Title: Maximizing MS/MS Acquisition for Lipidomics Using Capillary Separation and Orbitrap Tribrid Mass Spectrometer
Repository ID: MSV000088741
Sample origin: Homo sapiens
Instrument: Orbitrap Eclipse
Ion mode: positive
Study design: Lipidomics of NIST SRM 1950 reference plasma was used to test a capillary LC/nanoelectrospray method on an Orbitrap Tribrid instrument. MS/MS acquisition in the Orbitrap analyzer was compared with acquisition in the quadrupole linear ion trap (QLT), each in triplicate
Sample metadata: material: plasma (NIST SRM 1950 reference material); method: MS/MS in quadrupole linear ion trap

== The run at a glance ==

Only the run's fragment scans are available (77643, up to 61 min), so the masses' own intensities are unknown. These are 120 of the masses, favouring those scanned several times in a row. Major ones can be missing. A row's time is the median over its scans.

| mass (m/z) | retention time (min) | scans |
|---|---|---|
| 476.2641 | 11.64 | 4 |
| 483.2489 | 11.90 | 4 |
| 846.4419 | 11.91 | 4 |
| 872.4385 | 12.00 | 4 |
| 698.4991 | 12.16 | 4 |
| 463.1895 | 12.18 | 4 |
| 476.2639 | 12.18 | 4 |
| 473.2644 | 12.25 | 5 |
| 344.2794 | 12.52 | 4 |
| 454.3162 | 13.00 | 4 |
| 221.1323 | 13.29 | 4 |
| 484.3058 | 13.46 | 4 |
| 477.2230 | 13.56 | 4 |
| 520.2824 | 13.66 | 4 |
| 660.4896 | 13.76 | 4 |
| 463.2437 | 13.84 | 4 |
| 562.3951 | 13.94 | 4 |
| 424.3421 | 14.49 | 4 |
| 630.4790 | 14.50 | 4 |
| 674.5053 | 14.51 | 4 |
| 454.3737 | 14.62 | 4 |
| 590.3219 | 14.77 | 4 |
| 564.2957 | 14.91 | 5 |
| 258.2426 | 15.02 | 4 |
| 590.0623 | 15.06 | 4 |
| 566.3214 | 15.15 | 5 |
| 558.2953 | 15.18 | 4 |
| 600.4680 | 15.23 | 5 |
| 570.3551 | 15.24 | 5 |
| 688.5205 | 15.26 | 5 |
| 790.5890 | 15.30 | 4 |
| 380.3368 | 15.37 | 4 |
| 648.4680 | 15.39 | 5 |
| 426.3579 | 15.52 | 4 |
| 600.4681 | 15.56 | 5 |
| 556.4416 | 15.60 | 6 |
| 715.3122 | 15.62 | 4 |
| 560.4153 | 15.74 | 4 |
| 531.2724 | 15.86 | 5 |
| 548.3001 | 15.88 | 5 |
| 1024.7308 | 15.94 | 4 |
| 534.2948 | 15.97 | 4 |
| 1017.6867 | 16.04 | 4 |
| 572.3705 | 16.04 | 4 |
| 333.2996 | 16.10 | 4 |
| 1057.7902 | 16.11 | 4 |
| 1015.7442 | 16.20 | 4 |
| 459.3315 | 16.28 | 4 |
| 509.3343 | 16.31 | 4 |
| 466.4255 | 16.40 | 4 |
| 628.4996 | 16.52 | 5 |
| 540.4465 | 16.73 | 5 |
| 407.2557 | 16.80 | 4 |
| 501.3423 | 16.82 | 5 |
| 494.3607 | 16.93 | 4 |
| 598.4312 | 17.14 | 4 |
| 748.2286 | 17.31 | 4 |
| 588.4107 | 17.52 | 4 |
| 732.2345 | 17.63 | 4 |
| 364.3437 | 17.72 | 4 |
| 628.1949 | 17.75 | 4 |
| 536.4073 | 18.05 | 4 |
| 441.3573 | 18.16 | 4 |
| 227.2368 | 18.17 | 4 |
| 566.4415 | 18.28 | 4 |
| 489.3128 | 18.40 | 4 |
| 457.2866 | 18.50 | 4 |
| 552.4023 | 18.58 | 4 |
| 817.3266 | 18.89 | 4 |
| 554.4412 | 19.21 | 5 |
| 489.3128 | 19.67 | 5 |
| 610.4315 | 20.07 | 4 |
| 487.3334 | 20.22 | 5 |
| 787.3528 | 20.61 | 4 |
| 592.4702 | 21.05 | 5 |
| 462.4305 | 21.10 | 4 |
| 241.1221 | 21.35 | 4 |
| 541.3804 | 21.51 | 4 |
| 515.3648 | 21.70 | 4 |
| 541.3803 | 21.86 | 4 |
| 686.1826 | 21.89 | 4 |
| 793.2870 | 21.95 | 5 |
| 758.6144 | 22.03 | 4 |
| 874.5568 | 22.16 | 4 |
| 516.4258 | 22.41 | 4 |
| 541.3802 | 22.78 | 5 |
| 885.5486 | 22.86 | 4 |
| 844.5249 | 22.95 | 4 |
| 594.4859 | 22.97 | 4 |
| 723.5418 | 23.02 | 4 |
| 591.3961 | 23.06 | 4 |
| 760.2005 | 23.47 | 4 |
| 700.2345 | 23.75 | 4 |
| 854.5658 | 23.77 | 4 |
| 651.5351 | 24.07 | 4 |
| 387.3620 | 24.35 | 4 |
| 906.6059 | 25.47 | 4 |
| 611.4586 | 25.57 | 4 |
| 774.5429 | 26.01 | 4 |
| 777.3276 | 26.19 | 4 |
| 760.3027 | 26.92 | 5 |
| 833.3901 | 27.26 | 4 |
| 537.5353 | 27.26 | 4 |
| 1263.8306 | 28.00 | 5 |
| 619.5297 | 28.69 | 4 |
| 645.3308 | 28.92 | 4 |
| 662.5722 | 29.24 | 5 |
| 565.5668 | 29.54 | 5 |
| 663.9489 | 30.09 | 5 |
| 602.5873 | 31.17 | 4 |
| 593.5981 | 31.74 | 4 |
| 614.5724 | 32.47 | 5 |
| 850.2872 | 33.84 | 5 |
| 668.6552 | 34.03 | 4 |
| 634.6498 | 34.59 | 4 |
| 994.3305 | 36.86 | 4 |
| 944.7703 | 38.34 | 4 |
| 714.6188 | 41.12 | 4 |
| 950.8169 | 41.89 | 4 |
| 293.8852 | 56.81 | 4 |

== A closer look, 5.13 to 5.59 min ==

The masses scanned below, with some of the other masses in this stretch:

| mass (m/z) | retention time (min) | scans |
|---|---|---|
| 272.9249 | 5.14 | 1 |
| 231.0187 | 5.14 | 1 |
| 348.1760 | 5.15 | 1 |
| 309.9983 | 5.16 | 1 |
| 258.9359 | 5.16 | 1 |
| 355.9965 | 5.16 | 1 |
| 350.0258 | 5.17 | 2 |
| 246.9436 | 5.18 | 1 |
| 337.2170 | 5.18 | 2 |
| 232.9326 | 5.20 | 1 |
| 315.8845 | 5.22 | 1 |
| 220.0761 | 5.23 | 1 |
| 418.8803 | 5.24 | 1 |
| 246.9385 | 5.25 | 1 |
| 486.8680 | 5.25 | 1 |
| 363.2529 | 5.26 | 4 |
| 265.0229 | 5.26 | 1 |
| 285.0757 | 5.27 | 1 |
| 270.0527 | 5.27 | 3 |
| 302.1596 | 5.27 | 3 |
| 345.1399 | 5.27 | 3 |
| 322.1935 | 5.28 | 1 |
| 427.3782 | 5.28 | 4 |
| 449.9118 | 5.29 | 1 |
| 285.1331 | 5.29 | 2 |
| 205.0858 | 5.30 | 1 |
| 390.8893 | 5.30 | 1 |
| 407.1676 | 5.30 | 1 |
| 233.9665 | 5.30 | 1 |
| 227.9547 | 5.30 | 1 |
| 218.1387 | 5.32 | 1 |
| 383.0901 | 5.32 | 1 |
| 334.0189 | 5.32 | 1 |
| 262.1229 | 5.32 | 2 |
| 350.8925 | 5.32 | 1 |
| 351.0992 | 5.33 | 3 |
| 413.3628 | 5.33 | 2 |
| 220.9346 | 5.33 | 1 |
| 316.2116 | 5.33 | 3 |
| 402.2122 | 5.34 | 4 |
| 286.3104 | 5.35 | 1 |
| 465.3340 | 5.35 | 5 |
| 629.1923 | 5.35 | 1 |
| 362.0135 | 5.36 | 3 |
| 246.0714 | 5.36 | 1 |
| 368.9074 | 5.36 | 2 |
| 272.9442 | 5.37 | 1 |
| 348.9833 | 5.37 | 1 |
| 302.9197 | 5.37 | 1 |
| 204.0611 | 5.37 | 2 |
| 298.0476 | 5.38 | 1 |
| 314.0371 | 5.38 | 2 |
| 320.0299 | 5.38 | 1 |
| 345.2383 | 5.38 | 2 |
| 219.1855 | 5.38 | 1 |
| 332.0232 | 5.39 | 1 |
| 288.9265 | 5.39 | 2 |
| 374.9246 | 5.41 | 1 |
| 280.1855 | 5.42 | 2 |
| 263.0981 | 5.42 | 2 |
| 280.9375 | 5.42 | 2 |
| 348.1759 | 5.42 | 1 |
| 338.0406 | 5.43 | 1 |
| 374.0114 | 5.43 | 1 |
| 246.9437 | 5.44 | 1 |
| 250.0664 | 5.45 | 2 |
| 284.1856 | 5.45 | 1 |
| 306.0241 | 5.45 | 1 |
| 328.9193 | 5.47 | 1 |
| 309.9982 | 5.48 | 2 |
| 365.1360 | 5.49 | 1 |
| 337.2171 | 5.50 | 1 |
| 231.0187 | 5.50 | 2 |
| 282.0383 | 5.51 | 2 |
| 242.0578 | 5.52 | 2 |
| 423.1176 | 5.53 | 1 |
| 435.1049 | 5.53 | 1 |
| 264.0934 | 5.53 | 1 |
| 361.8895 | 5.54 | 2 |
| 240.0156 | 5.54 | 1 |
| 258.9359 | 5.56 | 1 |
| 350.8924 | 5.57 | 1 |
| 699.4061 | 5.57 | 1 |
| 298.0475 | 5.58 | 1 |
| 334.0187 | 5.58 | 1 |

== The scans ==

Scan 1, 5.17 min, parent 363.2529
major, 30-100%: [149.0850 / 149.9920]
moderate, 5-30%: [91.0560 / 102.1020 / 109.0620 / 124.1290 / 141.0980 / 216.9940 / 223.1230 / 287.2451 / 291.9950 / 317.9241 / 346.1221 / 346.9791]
Ion formula probably C22H35O4+. Some main peaks are unassigned, so the spectrum may be mixed.

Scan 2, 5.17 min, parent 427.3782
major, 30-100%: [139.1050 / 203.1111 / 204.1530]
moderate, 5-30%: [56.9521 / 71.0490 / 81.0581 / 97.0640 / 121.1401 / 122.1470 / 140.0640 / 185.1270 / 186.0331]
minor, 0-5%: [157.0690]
The ion is C26H51O4+. This scan alone may not settle the call. Some main peaks are unassigned, so the spectrum may be mixed.

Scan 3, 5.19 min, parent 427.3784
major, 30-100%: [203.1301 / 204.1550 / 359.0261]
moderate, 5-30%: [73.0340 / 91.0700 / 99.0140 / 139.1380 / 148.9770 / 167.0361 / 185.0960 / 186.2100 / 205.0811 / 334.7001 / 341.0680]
The ion is C26H51O4+. This scan alone may not settle the call. Some main peaks are unassigned, so the spectrum may be mixed.

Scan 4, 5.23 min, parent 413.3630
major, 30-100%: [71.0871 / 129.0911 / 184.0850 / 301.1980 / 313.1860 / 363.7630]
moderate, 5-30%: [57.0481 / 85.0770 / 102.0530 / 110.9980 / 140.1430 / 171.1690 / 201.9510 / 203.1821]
Unassigned.

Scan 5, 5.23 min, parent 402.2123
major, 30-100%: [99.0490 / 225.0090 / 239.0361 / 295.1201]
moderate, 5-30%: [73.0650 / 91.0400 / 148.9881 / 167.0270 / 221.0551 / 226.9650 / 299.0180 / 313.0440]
Reads as siloxane background ion. This scan alone may not settle the call. (p = 0.93)

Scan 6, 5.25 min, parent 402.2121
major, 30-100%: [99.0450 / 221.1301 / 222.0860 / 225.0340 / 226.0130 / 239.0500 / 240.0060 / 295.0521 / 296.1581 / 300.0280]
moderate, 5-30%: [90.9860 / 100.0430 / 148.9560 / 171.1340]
Reads as siloxane background ion. This scan alone may not settle the call. (p = 0.93)

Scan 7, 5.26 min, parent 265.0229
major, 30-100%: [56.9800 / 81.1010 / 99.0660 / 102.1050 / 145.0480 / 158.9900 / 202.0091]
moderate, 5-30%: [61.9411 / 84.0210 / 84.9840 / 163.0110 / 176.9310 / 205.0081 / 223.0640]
No annotation.

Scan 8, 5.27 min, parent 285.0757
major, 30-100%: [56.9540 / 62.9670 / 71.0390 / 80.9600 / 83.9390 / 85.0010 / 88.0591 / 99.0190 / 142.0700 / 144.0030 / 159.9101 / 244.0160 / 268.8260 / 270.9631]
No confident match or formula.

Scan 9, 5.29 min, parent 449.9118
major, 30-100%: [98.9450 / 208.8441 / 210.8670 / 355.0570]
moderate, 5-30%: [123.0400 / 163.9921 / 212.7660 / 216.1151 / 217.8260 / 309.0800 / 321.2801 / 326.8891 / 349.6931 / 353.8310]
Reads as inorganic or metal-containing ion. (p = 0.65)

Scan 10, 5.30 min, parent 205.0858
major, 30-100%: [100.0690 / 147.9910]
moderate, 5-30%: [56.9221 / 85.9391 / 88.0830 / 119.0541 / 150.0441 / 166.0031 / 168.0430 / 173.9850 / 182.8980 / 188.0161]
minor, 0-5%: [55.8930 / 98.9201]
Ion formula probably C12H13O3+. Some main peaks are unassigned, so the spectrum may be mixed.

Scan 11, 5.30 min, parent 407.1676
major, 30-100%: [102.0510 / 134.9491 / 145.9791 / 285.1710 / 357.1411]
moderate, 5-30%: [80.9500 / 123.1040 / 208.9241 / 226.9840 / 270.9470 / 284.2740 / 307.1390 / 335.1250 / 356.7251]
No annotation.

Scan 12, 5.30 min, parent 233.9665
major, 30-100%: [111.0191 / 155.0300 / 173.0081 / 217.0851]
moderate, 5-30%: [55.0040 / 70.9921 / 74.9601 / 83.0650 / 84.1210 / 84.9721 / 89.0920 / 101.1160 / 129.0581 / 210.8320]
No confident match or formula.

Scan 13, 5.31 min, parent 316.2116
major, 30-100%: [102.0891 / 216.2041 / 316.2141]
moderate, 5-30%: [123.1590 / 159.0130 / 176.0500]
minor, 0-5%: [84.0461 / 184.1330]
The ion is C16H30NO5+. This scan alone may not settle the call. Some main peaks are unassigned, so the spectrum may be mixed.

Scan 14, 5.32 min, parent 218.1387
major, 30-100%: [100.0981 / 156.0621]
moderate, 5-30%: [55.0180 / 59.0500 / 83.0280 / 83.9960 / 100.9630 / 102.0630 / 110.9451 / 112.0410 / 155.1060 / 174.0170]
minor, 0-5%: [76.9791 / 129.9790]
Ion formula probably C10H20NO4+.

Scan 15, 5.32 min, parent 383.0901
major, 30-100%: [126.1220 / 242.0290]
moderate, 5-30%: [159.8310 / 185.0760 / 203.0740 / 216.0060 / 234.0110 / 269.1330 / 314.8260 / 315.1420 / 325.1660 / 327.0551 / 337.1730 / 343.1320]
Not annotated.

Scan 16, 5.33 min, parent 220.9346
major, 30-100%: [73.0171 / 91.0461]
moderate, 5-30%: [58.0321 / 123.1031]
Reads as siloxane background ion. This scan alone may not settle the call. (p = 0.93)

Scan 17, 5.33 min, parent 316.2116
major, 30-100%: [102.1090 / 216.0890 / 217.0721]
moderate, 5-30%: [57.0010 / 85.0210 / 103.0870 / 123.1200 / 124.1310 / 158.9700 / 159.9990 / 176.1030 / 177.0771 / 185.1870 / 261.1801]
Ion formula probably C16H30NO5+. This scan alone may not settle the call. Some main peaks are unassigned, so the spectrum may be mixed.

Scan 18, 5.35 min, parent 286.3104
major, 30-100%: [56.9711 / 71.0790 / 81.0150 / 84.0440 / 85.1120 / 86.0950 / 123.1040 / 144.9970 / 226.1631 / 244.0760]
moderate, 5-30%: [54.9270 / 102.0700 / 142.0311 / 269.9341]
Ion formula probably C18H40NO+. Some main peaks are unassigned, so the spectrum may be mixed.

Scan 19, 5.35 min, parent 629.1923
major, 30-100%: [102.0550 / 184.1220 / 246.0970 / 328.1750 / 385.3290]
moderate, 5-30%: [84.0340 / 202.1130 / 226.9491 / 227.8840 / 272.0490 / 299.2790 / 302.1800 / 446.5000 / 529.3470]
No confident match or formula.

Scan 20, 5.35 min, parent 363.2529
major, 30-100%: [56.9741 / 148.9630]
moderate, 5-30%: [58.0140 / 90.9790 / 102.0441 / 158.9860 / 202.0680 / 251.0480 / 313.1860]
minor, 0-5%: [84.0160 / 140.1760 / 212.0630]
Ion formula probably C22H35O4+. Some main peaks are unassigned, so the spectrum may be mixed.

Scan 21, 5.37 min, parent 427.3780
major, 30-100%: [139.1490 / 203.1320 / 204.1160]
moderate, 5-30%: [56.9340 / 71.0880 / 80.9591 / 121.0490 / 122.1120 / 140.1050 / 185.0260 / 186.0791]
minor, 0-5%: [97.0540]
The ion is C26H51O4+. This scan alone may not settle the call. Some main peaks are unassigned, so the spectrum may be mixed.

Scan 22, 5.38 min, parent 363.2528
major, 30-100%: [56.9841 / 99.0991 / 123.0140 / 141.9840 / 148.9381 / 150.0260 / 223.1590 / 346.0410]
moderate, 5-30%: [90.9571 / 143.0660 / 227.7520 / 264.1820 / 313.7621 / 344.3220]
Ion formula probably C22H35O4+. Some main peaks are unassigned, so the spectrum may be mixed.

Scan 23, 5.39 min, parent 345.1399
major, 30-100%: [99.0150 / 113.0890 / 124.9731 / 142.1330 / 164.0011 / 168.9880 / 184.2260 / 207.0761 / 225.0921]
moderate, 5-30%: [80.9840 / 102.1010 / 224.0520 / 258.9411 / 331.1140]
Not annotated.

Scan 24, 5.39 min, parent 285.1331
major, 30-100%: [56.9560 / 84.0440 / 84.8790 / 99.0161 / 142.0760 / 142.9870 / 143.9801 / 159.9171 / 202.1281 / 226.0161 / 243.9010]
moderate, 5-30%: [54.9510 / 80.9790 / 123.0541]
No annotation.

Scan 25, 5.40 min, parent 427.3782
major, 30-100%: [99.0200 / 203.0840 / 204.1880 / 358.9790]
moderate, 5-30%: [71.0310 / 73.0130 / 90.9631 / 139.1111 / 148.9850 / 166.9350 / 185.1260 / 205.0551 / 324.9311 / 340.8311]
Ion formula probably C26H51O4+. Some main peaks are unassigned, so the spectrum may be mixed.

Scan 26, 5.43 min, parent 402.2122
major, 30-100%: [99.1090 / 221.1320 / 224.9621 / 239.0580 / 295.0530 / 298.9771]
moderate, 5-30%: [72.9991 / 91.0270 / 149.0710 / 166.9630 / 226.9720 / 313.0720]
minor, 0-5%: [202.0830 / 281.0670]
Reads as siloxane background ion. This scan alone may not settle the call. (p = 0.93)

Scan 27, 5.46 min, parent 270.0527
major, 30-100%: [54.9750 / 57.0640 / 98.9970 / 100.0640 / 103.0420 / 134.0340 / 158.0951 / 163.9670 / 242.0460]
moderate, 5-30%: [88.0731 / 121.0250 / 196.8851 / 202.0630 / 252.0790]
Unassigned.

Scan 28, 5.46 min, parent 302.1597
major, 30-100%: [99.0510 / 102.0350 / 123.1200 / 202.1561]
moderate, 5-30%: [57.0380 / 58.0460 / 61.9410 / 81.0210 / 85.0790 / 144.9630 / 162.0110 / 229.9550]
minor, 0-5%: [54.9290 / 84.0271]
The ion is C14H24NO6+. This scan alone may not settle the call.

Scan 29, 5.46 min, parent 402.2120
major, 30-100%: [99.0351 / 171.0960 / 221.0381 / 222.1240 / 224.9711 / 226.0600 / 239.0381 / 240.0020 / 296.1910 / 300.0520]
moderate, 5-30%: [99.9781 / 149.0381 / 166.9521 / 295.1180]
Reads as siloxane background ion. This scan alone may not settle the call. (p = 0.93)

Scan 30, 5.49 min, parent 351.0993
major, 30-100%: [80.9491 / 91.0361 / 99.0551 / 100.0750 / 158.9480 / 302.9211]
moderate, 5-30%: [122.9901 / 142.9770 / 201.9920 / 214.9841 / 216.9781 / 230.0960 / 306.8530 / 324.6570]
Unassigned.

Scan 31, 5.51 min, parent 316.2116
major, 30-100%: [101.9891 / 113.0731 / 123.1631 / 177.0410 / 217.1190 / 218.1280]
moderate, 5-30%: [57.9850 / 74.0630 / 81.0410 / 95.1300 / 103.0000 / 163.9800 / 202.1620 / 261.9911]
Ion formula probably C16H30NO5+. This scan alone may not settle the call. Some main peaks are unassigned, so the spectrum may be mixed.

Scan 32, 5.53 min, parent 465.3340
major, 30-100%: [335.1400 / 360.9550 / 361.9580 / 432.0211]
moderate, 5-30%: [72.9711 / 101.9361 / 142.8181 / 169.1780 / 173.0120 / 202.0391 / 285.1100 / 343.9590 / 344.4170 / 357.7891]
Ion formula probably C26H50KO4+. This ion alone may not settle the call. Some main peaks are unassigned, so the spectrum may be mixed.

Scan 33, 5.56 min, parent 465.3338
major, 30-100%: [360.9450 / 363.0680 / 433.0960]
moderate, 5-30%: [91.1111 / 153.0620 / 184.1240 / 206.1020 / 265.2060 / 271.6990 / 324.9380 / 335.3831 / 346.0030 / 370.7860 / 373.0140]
Ion formula probably C26H50KO4+. This ion alone may not settle the call. Some main peaks are unassigned, so the spectrum may be mixed.

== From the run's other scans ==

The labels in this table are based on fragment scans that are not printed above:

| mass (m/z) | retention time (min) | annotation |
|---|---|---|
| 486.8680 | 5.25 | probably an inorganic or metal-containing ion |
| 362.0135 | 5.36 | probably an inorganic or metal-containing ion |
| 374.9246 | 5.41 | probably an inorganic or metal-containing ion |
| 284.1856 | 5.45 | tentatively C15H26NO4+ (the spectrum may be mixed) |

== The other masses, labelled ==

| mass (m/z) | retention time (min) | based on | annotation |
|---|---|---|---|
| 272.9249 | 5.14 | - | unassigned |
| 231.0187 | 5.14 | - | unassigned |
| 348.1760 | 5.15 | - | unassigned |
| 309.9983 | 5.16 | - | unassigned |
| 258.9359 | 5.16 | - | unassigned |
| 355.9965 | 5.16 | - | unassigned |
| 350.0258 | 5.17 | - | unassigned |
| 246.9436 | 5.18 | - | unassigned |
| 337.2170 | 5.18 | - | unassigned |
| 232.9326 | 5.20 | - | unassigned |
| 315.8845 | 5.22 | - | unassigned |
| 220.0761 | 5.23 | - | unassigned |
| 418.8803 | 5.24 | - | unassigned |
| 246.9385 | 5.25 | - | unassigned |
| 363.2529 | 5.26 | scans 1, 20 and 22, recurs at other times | tentatively C22H35O4+ (the spectrum may be mixed) (perhaps background, or a peak's tail) |
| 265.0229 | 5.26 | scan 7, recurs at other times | unassigned (perhaps background, or a peak's tail) |
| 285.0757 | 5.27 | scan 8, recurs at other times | unassigned (perhaps background, or a peak's tail) |
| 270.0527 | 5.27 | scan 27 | unassigned |
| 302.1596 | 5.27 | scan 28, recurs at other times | probably C14H24NO6+ (perhaps background, or a peak's tail) |
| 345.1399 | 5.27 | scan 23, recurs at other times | unassigned (perhaps background, or a peak's tail) |
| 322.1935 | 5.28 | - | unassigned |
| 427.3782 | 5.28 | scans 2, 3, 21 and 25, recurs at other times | probably C26H51O4+ (the spectrum may be mixed) (perhaps background, or a peak's tail) |
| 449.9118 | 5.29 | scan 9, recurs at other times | probably an inorganic or metal-containing ion (perhaps background, or a peak's tail) |
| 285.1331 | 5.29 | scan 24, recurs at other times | unassigned (perhaps background, or a peak's tail) |
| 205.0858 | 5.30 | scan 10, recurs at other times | tentatively C12H13O3+ (the spectrum may be mixed) (perhaps background, or a peak's tail) |
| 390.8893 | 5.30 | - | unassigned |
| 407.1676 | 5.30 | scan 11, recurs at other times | unassigned (perhaps background, or a peak's tail) |
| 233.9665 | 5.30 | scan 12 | unassigned |
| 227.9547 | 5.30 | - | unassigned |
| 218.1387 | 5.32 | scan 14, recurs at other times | tentatively C10H20NO4+ (perhaps background, or a peak's tail) |
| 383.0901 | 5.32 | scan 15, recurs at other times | unassigned (perhaps background, or a peak's tail) |
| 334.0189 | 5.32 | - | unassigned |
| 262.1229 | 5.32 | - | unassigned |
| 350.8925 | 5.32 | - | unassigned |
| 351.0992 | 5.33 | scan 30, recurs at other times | unassigned (perhaps background, or a peak's tail) |
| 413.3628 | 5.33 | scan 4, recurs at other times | unassigned (perhaps background, or a peak's tail) |
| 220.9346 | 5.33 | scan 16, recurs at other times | probably a siloxane background ion (perhaps background, or a peak's tail) |
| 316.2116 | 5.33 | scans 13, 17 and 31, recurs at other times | probably C16H30NO5+ (the spectrum may be mixed) (perhaps background, or a peak's tail) |
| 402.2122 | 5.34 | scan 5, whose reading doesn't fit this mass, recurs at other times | unassigned (perhaps background, or a peak's tail) |
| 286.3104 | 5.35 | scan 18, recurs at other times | tentatively C18H40NO+ (the spectrum may be mixed) (perhaps background, or a peak's tail) |
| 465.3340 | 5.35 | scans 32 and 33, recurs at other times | tentatively C26H50KO4+ (the spectrum may be mixed) (perhaps background, or a peak's tail) |
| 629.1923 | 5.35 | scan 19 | unassigned |
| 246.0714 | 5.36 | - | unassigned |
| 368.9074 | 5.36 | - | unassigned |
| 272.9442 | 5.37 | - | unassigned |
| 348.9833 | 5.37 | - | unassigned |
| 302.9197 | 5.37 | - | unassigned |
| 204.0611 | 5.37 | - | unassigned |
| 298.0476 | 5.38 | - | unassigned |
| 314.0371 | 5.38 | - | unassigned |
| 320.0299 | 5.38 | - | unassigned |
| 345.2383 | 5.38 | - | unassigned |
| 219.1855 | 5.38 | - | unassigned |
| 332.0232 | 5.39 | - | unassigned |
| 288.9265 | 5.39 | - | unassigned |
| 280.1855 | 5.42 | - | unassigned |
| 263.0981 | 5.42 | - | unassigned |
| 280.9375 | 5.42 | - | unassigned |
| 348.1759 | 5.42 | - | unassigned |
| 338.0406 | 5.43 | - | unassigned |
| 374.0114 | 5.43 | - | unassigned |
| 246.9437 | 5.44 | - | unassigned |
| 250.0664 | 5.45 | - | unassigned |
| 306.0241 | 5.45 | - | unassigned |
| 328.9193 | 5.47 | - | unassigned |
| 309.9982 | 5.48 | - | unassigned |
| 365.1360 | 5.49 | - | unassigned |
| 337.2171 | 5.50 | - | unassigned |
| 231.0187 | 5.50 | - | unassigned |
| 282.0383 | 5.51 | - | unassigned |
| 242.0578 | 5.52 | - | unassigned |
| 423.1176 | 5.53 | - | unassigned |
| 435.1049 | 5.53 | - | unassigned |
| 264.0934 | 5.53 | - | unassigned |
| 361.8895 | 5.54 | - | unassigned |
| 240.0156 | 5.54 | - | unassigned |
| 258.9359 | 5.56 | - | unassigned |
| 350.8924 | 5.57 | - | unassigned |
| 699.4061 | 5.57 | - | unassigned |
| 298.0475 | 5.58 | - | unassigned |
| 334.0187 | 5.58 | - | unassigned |